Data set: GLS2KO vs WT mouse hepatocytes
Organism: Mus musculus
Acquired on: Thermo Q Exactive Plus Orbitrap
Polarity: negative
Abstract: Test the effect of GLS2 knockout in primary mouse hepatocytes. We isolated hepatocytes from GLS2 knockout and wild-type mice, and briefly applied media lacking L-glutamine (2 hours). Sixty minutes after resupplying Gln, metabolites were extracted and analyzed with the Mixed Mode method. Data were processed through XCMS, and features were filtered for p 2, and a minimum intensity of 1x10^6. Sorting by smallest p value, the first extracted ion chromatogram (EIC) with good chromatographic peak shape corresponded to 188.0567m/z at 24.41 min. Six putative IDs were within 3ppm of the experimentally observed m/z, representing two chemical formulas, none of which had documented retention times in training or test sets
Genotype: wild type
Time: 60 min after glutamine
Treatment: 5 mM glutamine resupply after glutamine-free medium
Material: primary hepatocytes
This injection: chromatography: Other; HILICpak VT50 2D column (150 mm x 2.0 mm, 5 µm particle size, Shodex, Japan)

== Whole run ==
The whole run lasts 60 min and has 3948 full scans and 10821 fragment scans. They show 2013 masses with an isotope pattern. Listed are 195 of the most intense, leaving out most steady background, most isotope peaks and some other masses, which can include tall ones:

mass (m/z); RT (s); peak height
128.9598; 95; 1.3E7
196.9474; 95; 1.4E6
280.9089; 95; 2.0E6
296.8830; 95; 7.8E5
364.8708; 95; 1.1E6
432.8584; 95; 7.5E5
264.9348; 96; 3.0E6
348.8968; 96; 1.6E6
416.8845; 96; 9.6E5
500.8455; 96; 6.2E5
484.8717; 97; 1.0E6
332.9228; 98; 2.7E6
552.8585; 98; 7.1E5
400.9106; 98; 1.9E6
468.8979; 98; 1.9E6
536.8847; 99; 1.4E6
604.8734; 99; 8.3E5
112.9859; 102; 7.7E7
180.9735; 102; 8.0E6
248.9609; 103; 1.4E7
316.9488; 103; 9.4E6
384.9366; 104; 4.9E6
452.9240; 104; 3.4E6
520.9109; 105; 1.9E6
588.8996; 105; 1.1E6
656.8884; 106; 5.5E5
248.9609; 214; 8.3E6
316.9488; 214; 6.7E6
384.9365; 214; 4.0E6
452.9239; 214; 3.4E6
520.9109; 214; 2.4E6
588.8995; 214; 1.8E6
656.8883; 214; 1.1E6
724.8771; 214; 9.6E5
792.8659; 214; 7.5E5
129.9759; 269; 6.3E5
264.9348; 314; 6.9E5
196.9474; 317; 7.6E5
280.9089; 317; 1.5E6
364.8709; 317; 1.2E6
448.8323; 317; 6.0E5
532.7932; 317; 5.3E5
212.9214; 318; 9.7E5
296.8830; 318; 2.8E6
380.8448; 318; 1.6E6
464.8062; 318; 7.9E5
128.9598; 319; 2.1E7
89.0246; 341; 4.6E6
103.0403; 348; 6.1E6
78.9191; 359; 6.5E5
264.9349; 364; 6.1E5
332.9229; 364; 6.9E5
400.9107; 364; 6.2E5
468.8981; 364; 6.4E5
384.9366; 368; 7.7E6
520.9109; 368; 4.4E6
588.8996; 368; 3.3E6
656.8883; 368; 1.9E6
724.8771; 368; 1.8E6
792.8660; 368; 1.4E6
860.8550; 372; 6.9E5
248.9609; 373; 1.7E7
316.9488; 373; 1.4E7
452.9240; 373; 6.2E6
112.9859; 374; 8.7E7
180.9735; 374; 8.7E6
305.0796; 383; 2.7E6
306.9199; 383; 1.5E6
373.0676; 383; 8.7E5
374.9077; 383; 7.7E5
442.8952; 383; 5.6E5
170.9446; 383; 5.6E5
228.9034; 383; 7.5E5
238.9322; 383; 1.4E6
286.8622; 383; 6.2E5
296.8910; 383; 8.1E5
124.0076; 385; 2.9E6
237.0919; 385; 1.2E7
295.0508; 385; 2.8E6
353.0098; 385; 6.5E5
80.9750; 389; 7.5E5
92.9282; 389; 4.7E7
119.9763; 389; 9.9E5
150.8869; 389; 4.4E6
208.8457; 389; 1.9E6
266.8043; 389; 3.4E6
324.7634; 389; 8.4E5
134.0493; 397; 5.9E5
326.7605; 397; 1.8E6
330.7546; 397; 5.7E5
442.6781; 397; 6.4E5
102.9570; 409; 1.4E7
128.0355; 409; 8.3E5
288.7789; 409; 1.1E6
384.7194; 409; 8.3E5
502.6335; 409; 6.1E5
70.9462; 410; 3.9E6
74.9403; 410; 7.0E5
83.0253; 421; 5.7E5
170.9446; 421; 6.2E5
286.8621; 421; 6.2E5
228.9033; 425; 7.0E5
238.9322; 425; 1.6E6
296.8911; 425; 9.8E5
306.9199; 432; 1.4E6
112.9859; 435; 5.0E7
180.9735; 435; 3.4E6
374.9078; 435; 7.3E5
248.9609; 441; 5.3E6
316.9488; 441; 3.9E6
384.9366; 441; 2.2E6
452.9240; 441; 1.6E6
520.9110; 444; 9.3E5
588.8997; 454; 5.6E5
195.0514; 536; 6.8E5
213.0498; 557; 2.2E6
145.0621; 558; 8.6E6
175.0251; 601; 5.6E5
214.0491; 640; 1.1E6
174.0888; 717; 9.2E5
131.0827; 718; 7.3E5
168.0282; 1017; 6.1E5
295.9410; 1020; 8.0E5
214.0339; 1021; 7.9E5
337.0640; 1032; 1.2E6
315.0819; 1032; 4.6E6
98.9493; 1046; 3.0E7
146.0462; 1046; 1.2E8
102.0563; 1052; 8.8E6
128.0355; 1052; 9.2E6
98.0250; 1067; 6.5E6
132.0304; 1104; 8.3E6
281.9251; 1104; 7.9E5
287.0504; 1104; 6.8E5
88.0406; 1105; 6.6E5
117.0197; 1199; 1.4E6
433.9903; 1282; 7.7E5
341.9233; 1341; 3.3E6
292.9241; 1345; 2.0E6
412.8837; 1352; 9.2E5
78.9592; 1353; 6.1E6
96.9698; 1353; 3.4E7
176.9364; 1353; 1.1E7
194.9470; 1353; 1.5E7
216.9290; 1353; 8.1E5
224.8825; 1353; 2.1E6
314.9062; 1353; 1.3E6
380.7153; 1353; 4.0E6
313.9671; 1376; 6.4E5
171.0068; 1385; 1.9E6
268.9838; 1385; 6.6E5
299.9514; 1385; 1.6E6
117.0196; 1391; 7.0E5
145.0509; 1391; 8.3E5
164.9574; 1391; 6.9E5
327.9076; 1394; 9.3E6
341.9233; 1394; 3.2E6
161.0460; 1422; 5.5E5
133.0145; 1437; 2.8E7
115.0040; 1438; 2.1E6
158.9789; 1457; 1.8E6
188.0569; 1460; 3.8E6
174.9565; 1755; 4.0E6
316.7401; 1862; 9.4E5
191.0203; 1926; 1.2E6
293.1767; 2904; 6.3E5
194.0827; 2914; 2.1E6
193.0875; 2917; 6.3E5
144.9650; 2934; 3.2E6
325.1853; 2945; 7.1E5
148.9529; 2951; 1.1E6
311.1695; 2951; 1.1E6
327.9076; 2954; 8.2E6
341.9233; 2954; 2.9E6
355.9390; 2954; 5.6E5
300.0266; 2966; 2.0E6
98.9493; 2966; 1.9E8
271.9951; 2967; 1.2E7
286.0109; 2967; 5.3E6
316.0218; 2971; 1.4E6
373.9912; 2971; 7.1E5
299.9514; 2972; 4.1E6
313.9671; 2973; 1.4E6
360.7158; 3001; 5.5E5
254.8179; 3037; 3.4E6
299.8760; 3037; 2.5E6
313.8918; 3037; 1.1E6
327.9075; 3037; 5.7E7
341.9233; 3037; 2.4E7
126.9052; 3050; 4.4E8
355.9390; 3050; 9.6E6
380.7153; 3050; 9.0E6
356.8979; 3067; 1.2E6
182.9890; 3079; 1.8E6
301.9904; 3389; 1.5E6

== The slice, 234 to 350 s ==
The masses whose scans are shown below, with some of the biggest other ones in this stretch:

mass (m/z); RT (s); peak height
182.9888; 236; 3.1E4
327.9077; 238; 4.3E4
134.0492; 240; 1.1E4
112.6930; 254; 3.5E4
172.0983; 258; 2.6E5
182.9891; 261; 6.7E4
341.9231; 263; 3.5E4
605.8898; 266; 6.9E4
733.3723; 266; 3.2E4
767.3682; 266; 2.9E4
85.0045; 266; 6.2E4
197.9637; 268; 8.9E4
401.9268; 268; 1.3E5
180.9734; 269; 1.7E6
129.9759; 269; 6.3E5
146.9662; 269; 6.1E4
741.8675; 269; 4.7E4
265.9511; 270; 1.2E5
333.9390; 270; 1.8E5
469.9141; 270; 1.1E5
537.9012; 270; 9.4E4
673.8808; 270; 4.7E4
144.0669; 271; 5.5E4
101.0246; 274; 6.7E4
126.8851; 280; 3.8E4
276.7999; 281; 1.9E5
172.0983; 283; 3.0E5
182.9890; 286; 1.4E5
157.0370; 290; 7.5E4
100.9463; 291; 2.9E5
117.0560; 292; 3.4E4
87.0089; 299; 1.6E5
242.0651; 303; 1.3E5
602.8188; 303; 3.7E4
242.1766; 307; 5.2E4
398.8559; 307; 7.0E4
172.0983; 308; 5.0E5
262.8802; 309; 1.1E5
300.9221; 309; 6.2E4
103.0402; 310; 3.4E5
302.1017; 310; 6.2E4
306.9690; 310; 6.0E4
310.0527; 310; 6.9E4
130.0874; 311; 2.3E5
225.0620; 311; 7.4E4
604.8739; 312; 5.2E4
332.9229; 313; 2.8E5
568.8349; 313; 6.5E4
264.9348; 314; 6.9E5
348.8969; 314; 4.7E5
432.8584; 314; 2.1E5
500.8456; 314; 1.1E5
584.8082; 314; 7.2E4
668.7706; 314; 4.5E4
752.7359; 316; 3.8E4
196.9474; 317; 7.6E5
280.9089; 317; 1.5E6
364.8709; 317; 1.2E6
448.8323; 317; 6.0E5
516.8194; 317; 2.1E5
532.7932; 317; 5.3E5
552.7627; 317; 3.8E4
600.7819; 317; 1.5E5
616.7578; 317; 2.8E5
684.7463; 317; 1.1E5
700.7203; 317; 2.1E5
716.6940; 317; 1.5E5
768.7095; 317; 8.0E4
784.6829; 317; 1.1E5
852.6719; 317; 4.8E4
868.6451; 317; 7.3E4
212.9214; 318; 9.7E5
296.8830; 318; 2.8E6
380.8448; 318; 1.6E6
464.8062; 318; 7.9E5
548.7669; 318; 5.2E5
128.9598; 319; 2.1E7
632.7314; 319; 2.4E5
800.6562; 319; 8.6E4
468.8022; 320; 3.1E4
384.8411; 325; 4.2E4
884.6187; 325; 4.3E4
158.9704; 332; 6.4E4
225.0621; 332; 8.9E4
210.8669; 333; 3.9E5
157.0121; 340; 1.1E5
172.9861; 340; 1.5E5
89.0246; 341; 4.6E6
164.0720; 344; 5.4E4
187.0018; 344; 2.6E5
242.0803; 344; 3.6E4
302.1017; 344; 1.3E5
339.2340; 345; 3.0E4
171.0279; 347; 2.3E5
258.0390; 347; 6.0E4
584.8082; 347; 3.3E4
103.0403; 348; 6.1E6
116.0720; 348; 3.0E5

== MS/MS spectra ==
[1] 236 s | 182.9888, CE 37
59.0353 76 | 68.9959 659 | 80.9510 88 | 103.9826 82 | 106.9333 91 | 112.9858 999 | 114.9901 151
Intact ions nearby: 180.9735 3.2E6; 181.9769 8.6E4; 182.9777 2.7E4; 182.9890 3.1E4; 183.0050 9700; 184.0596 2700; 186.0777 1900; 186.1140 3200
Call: The ion is C3HF6O2-. Confidence 0.99.
Peak assignments:
  m/z 112.9858 C2F3O2- (CHF3 lost)
  m/z 68.9959 CF3-

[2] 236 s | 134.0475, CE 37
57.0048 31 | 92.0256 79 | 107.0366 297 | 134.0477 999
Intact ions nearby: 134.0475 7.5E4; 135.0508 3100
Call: Likely formula C5H5N5 ([M-H]-, ion C5H4N5-). Confidence 0.91.
Ranked candidates for C5H5N5 [M-H]-:
  Adenine, Nc1nc[nH]c2ncnc1-2: 0.16
  2-Aminopurine, Nc1ncc2[nH]cnc2n1: 0.06
  something else: 0.78
Peak assignments:
  m/z 134.0477 C5H4N5- (precursor)
  m/z 107.0366 C4H3N4- (HCN lost)
  m/z 92.0256 C4H2N3- (CH2N2 lost)

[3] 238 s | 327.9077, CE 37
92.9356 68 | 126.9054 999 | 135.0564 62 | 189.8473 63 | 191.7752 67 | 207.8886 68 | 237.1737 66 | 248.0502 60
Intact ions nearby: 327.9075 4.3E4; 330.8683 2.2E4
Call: Reads as inorganic or metal-containing ion. Confidence 0.65.

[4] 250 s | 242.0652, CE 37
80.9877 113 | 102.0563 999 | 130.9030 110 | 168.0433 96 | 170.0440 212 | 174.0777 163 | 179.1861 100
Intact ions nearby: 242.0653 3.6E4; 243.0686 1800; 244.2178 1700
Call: Likely formula C7H13NO4 ([M-H+HCOONa]-, ion C8H13NNaO6-). Confidence 0.92. Likely class: Carboxylic acids and derivatives. This ion alone may not settle the call.
Peak assignments:
  m/z 174.0777 C7H12NO4- (CHNaO2 lost)
  m/z 170.0440 C5H9NNaO4- (C3H4O2 lost)
  m/z 102.0563 C4H8NO2-

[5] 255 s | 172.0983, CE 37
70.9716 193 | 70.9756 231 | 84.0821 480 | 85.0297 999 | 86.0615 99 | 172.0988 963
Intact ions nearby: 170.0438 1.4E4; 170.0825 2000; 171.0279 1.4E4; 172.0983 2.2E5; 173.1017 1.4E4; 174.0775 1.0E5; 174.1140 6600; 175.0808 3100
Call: Likely formula C8H15NO3 ([M-H]-, ion C8H14NO3-). Confidence 0.98.
Ranked candidates for C8H15NO3 [M-H]-:
  CC(C)(C(=O)O)N1CCOCC1: 0.30
  4-morpholin-4-ylbutanoic acid, O=C(O)CCCN1CCOCC1: 0.06
  something else: 0.64
Peak assignments:
  m/z 172.0988 C8H14NO3- (precursor)
  m/z 86.0615 C4H8NO- (C4H6O2 lost)
  m/z 85.0297 C4H5O2- (C4H9NO lost)
  m/z 84.0821 C5H10N- (C3H4O3 lost)

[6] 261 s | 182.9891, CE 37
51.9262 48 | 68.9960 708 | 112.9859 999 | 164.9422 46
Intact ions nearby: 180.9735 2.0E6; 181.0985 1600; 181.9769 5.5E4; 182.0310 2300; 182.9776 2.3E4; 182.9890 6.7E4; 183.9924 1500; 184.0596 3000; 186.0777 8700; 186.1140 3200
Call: The ion is C3HF6O2-. Confidence 0.95.
Peak assignments:
  m/z 112.9859 C2F3O2- (CHF3 lost)
  m/z 68.9960 CF3-

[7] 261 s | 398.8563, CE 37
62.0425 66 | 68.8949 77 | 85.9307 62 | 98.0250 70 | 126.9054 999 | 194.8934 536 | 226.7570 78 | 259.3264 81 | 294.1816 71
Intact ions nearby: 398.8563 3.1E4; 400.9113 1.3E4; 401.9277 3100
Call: Reads as inorganic or metal-containing ion. Confidence 0.65.

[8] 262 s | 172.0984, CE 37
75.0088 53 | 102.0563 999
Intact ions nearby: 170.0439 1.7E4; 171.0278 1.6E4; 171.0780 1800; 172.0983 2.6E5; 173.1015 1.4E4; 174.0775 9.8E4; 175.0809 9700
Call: Likely formula C8H15NO3 ([M-H]-, ion C8H14NO3-). Confidence 0.90. Likely class: Carboxylic acids and derivatives.
Peak assignments:
  m/z 102.0563 C4H8NO2- (C4H6O lost)
  m/z 75.0088 C2H3O3- (C6H11N lost)

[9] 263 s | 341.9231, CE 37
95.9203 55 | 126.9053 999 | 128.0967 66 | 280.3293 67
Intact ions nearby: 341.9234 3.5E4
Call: Reads as inorganic or metal-containing ion. Confidence 0.65.

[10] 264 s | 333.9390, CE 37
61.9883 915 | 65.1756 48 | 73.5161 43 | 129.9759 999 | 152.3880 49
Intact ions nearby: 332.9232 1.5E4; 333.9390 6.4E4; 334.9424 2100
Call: Probably not a sample metabolite as such: salt cluster ion, C4H4NO11Na4-. Confidence 0.96.

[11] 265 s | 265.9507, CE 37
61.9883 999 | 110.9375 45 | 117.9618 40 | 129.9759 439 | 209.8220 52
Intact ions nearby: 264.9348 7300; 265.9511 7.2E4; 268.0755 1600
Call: Probably not a sample metabolite as such: salt cluster ion, C3H3NO9Na3-. A better scan would help confirm this. Confidence 0.95.

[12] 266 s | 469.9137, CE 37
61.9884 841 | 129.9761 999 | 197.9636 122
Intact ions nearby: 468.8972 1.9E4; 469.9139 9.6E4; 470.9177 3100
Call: Reads as inorganic or metal-containing ion. Confidence 0.80.

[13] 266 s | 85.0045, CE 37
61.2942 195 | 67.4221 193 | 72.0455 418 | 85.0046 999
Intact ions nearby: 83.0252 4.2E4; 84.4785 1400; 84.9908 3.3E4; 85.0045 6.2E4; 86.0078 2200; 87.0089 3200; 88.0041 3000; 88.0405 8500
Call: The ion is C2HN2O2-. A better scan would help confirm this.

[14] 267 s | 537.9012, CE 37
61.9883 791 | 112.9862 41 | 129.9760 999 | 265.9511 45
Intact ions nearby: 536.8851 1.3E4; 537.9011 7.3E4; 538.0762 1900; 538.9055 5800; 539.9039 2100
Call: Reads as inorganic or metal-containing ion. Confidence 0.80.

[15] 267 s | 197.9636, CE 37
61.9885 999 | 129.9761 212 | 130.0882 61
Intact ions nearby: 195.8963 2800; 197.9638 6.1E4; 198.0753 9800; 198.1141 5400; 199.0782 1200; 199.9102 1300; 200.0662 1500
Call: Tentative formulas, best first: C4H5ClNO4S- 0.14.

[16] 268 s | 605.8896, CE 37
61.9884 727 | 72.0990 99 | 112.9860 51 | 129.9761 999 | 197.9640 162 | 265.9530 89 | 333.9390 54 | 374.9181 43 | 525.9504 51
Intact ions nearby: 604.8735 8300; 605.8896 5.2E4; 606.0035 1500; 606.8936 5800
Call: Reads as inorganic or metal-containing ion. Confidence 0.80.

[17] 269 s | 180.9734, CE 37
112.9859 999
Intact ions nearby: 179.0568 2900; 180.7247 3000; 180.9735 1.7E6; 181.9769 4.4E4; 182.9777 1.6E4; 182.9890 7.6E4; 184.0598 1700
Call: Probably not a sample metabolite as such: salt cluster ion, C3H3O6Na2-. A better scan would help confirm this. Confidence 0.95.

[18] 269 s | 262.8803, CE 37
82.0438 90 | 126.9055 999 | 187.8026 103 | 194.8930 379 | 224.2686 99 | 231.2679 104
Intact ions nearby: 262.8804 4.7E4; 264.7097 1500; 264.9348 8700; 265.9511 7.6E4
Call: Reads as inorganic or metal-containing ion. Confidence 0.65.

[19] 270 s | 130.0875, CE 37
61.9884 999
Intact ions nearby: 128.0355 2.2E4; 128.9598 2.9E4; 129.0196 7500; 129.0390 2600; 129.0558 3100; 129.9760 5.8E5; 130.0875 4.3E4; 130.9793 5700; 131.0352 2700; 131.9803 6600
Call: The ion is C6H12NO2-. Much of the strong signal is not assigned to this ion. The spectrum may be mixed.

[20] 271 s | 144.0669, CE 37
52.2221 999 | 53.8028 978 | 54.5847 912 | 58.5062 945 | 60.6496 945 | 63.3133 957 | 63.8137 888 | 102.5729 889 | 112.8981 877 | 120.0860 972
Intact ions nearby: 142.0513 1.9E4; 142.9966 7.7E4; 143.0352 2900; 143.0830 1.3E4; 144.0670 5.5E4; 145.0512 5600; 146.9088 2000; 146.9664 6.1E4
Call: The ion is C6H10NO3-. A better scan would help confirm this. Much of the strong signal is not assigned to this ion.

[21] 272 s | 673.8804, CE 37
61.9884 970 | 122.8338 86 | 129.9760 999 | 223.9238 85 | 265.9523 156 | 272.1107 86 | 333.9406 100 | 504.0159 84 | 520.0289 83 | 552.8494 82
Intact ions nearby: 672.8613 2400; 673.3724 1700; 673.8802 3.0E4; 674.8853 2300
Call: Reads as inorganic or metal-containing ion. Confidence 0.80.

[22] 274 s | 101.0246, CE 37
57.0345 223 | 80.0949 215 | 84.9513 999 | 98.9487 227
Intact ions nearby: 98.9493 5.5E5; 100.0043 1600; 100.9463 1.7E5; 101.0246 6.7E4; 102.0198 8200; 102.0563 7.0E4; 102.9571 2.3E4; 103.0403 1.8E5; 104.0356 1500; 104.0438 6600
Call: Likely formula C4H6O3 ([M-H]-, ion C4H5O3-). The spectrum may be mixed.

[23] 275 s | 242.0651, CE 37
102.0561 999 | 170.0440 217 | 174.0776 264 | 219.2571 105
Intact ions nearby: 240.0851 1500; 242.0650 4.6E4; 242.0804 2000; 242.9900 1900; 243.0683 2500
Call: Likely formula C7H13NO4 ([M-H+HCOONa]-, ion C8H13NNaO6-). Confidence 0.92. Likely class: Carboxylic acids and derivatives. This ion alone may not settle the call.
Peak assignments:
  m/z 174.0776 C7H12NO4- (CHNaO2 lost)
  m/z 170.0440 C5H9NNaO4- (C3H4O2 lost)
  m/z 102.0561 C4H8NO2-

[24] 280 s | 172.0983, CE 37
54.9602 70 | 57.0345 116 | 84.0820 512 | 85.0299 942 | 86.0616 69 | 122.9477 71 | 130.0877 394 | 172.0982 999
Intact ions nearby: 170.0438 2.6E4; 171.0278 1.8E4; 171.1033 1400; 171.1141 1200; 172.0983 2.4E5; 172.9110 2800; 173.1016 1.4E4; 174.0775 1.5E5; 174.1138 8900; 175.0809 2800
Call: Likely formula C8H15NO3 ([M-H]-, ion C8H14NO3-). Confidence 0.97.
Ranked candidates for C8H15NO3 [M-H]-:
  CC(C)(C(=O)O)N1CCOCC1: 0.32
  something else: 0.68
Peak assignments:
  m/z 172.0982 C8H14NO3- (precursor)
  m/z 130.0877 C6H12NO2- (C2H2O lost)
  m/z 86.0616 C4H8NO- (C4H6O2 lost)
  m/z 85.0299 C4H5O2- (C4H9NO lost)
  m/z 84.0820 C5H10N- (C3H4O3 lost)
  m/z 57.0345 C3H5O-

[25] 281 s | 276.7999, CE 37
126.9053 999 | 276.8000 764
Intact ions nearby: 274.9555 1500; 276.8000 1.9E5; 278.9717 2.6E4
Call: Reads as inorganic or metal-containing ion. Confidence 0.65.

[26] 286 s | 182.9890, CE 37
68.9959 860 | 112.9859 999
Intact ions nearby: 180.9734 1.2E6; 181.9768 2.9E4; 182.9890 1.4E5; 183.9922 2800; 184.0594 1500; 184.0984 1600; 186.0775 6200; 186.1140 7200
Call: The ion is C3HF6O2-. Confidence 0.92.
Peak assignments:
  m/z 112.9859 C2F3O2- (CHF3 lost)
  m/z 68.9959 CF3-

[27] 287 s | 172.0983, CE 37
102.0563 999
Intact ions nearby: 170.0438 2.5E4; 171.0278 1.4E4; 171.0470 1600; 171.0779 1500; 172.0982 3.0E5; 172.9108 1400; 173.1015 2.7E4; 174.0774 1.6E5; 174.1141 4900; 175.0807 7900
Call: Likely formula C8H15NO3 ([M-H]-, ion C8H14NO3-). Confidence 0.93.
Peak assignments:
  m/z 102.0563 C4H8NO2- (C4H6O lost)

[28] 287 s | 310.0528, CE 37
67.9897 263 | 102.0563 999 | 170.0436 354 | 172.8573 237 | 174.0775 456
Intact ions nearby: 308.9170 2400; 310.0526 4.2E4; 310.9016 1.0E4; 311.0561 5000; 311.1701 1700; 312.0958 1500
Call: Tentative formulas, best first: C8H12N3O10- 0.34.

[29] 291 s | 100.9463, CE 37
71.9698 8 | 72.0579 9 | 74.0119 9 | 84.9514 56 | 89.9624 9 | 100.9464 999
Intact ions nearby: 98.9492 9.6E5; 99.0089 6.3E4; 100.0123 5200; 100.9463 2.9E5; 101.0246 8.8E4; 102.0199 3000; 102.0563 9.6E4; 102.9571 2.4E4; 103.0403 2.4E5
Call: Reads as inorganic or metal-containing ion. Confidence 0.65.

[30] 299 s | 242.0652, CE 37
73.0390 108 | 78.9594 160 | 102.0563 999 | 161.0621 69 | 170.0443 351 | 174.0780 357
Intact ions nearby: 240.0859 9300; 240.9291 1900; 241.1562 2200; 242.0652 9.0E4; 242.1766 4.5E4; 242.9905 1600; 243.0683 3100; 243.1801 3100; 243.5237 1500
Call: Likely formula C7H13NO4 ([M-H+HCOONa]-, ion C8H13NNaO6-). Confidence 0.92. Likely class: Carboxylic acids and derivatives. This ion alone may not settle the call.
Peak assignments:
  m/z 174.0780 C7H12NO4- (CHNaO2 lost)
  m/z 170.0443 C5H9NNaO4- (C3H4O2 lost)
  m/z 102.0563 C4H8NO2-

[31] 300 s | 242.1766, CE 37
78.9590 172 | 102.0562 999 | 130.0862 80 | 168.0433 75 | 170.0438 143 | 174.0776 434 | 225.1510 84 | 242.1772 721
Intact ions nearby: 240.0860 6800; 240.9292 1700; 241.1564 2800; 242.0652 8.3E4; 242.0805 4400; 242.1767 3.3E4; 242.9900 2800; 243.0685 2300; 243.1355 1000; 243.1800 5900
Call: Likely formula C13H25NO3 ([M-H]-, ion C13H24NO3-). Confidence 0.93.
Peak assignments:
  m/z 242.1772 C13H24NO3- (precursor)
  m/z 225.1510 C13H21O3- (NH3 lost)
  m/z 102.0562 C4H8NO2-

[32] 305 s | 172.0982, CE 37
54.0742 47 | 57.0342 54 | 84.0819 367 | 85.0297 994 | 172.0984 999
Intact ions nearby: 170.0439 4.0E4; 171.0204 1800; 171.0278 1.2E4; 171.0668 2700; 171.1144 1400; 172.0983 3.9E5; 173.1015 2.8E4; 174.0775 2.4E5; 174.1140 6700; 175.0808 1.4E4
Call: Likely formula C8H15NO3 ([M-H]-, ion C8H14NO3-). Confidence 0.98.
Ranked candidates for C8H15NO3 [M-H]-:
  CC(C)(C(=O)O)N1CCOCC1: 0.33
  something else: 0.67
Peak assignments:
  m/z 172.0984 C8H14NO3- (precursor)
  m/z 85.0297 C4H5O2- (C4H9NO lost)
  m/z 84.0819 C5H10N- (C3H4O3 lost)
  m/z 57.0342 C3H5O-

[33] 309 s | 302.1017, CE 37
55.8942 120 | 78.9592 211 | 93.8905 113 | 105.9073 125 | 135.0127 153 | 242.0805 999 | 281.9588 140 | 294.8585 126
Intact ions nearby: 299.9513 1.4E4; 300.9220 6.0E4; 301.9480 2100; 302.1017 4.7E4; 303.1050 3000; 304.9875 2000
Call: The ion is C9H21NO8P-. Confidence 0.97.
Peak assignments:
  m/z 242.0805 C7H17NO6P- (C2H4O2 lost)
  m/z 78.9592 O3P-

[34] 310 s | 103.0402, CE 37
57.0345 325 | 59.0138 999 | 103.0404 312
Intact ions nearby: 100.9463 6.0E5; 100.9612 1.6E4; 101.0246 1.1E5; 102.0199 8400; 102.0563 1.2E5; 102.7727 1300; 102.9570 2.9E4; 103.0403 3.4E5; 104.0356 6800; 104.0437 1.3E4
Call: The ion is C4H7O3-. Confidence 1.00.
Peak assignments:
  m/z 103.0404 C4H7O3- (precursor)
  m/z 59.0138 C2H3O2- (C2H4O lost)
  m/z 57.0345 C3H5O- (CH2O2 lost)

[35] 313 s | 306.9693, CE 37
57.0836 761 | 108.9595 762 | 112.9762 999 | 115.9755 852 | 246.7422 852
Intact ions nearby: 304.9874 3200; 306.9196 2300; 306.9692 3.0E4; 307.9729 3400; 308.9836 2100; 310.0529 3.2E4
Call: Reads as inorganic or metal-containing ion. Confidence 0.65.

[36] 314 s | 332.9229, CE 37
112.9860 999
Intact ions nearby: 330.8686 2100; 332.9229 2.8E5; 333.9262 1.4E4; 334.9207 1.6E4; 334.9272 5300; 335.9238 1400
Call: Reads as inorganic or metal-containing ion. Confidence 0.65.

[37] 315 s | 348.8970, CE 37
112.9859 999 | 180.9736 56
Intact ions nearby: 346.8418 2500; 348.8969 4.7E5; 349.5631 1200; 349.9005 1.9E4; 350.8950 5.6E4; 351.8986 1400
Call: Probably not a sample metabolite as such: salt cluster ion, C5H3O8F3NaK2-. Confidence 0.91.

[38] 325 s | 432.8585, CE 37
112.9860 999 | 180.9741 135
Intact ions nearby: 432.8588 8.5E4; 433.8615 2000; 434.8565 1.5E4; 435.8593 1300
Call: Reads as inorganic or metal-containing ion. Confidence 0.65.

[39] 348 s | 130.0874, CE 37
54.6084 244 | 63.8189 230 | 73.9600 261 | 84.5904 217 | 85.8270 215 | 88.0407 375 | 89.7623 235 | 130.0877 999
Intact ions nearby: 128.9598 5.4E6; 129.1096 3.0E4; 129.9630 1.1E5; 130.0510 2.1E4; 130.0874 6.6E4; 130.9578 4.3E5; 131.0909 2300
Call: The ion is C6H12NO2-. A better scan would help confirm this. Much of the strong signal is not assigned to this ion. The spectrum may be mixed.

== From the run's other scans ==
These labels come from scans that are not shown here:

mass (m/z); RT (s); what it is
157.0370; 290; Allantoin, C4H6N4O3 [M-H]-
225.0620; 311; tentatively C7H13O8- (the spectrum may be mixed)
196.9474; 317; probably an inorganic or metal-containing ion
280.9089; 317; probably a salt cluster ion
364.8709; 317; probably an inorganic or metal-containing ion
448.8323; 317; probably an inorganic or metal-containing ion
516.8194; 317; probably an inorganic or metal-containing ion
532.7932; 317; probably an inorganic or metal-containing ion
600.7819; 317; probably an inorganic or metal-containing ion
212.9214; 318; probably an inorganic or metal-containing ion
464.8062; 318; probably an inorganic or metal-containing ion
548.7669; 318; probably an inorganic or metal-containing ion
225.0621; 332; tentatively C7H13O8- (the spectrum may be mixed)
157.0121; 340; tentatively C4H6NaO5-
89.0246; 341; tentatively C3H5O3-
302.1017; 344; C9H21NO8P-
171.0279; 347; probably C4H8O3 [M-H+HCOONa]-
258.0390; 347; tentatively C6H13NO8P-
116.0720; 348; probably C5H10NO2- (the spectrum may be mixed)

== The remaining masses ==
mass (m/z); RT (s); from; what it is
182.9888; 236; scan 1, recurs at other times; C3HF6O2- (perhaps background, or a peak's tail)
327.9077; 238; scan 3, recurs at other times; probably an inorganic or metal-containing ion (perhaps background, or a peak's tail)
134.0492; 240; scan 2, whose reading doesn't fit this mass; unassigned
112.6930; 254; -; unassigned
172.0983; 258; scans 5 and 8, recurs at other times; probably C8H15NO3 [M-H]- (perhaps background, or a peak's tail)
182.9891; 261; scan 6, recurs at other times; C3HF6O2- (perhaps background, or a peak's tail)
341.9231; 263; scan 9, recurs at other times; probably an inorganic or metal-containing ion (perhaps background, or a peak's tail)
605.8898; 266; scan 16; probably an inorganic or metal-containing ion
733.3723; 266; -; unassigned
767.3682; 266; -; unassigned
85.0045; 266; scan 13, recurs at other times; probably C2HN2O2- (perhaps background, or a peak's tail)
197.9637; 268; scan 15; unassigned
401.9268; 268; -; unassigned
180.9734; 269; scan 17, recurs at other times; probably a salt cluster ion (perhaps background, or a peak's tail)
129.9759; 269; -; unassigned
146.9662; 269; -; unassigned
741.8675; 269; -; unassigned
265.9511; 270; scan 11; probably a salt cluster ion
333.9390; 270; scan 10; probably a salt cluster ion
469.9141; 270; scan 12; probably an inorganic or metal-containing ion
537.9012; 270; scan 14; probably an inorganic or metal-containing ion
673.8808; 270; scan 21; probably an inorganic or metal-containing ion
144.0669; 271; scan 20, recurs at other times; probably C6H10NO3- (the spectrum may be mixed) (perhaps background, or a peak's tail)
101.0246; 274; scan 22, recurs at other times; probably C4H6O3 [M-H]- (the spectrum may be mixed) (perhaps background, or a peak's tail)
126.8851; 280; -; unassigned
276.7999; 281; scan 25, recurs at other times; probably an inorganic or metal-containing ion (perhaps background, or a peak's tail)
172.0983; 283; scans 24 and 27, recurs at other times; probably C8H15NO3 [M-H]- (perhaps background, or a peak's tail)
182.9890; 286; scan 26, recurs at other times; C3HF6O2- (perhaps background, or a peak's tail)
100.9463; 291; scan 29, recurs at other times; probably an inorganic or metal-containing ion (perhaps background, or a peak's tail)
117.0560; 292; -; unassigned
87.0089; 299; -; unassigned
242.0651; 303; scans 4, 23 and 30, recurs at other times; probably C7H13NO4 [M-H+HCOONa]- (perhaps background, or a peak's tail)
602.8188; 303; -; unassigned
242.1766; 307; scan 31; probably C13H25NO3 [M-H]-
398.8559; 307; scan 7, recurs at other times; probably an inorganic or metal-containing ion (perhaps background, or a peak's tail)
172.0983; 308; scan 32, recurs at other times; probably C8H15NO3 [M-H]- (perhaps background, or a peak's tail)
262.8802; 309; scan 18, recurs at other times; probably an inorganic or metal-containing ion (perhaps background, or a peak's tail)
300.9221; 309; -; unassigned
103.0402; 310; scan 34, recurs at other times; C4H7O3- (perhaps background, or a peak's tail)
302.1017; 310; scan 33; C9H21NO8P-
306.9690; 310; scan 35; probably an inorganic or metal-containing ion
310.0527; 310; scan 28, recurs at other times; unassigned (perhaps background, or a peak's tail)
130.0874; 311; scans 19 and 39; probably C6H12NO2- (the spectrum may be mixed)
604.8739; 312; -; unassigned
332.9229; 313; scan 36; probably an inorganic or metal-containing ion
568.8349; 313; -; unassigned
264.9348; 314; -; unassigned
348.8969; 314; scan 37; probably a salt cluster ion
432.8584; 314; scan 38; probably an inorganic or metal-containing ion
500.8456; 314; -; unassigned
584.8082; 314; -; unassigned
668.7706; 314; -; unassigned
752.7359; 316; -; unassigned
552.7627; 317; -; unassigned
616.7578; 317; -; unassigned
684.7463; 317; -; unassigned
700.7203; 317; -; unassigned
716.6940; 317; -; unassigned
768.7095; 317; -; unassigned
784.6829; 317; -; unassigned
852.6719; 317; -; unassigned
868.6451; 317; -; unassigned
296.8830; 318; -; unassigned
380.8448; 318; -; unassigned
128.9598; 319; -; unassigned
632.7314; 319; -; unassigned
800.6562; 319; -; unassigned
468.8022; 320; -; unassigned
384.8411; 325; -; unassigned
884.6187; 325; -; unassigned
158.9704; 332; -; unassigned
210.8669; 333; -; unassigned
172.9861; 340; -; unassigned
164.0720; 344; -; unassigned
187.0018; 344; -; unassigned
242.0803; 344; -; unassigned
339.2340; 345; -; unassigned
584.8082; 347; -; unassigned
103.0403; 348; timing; probably [M-H]- of the molecule that gives 171.0279 (C4H8O3)

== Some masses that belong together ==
- At 347 s, 2 masses probably come from one molecule, C4H8O3: 171.0279 [M-H+HCOONa]- and 103.0403 [M-H]-.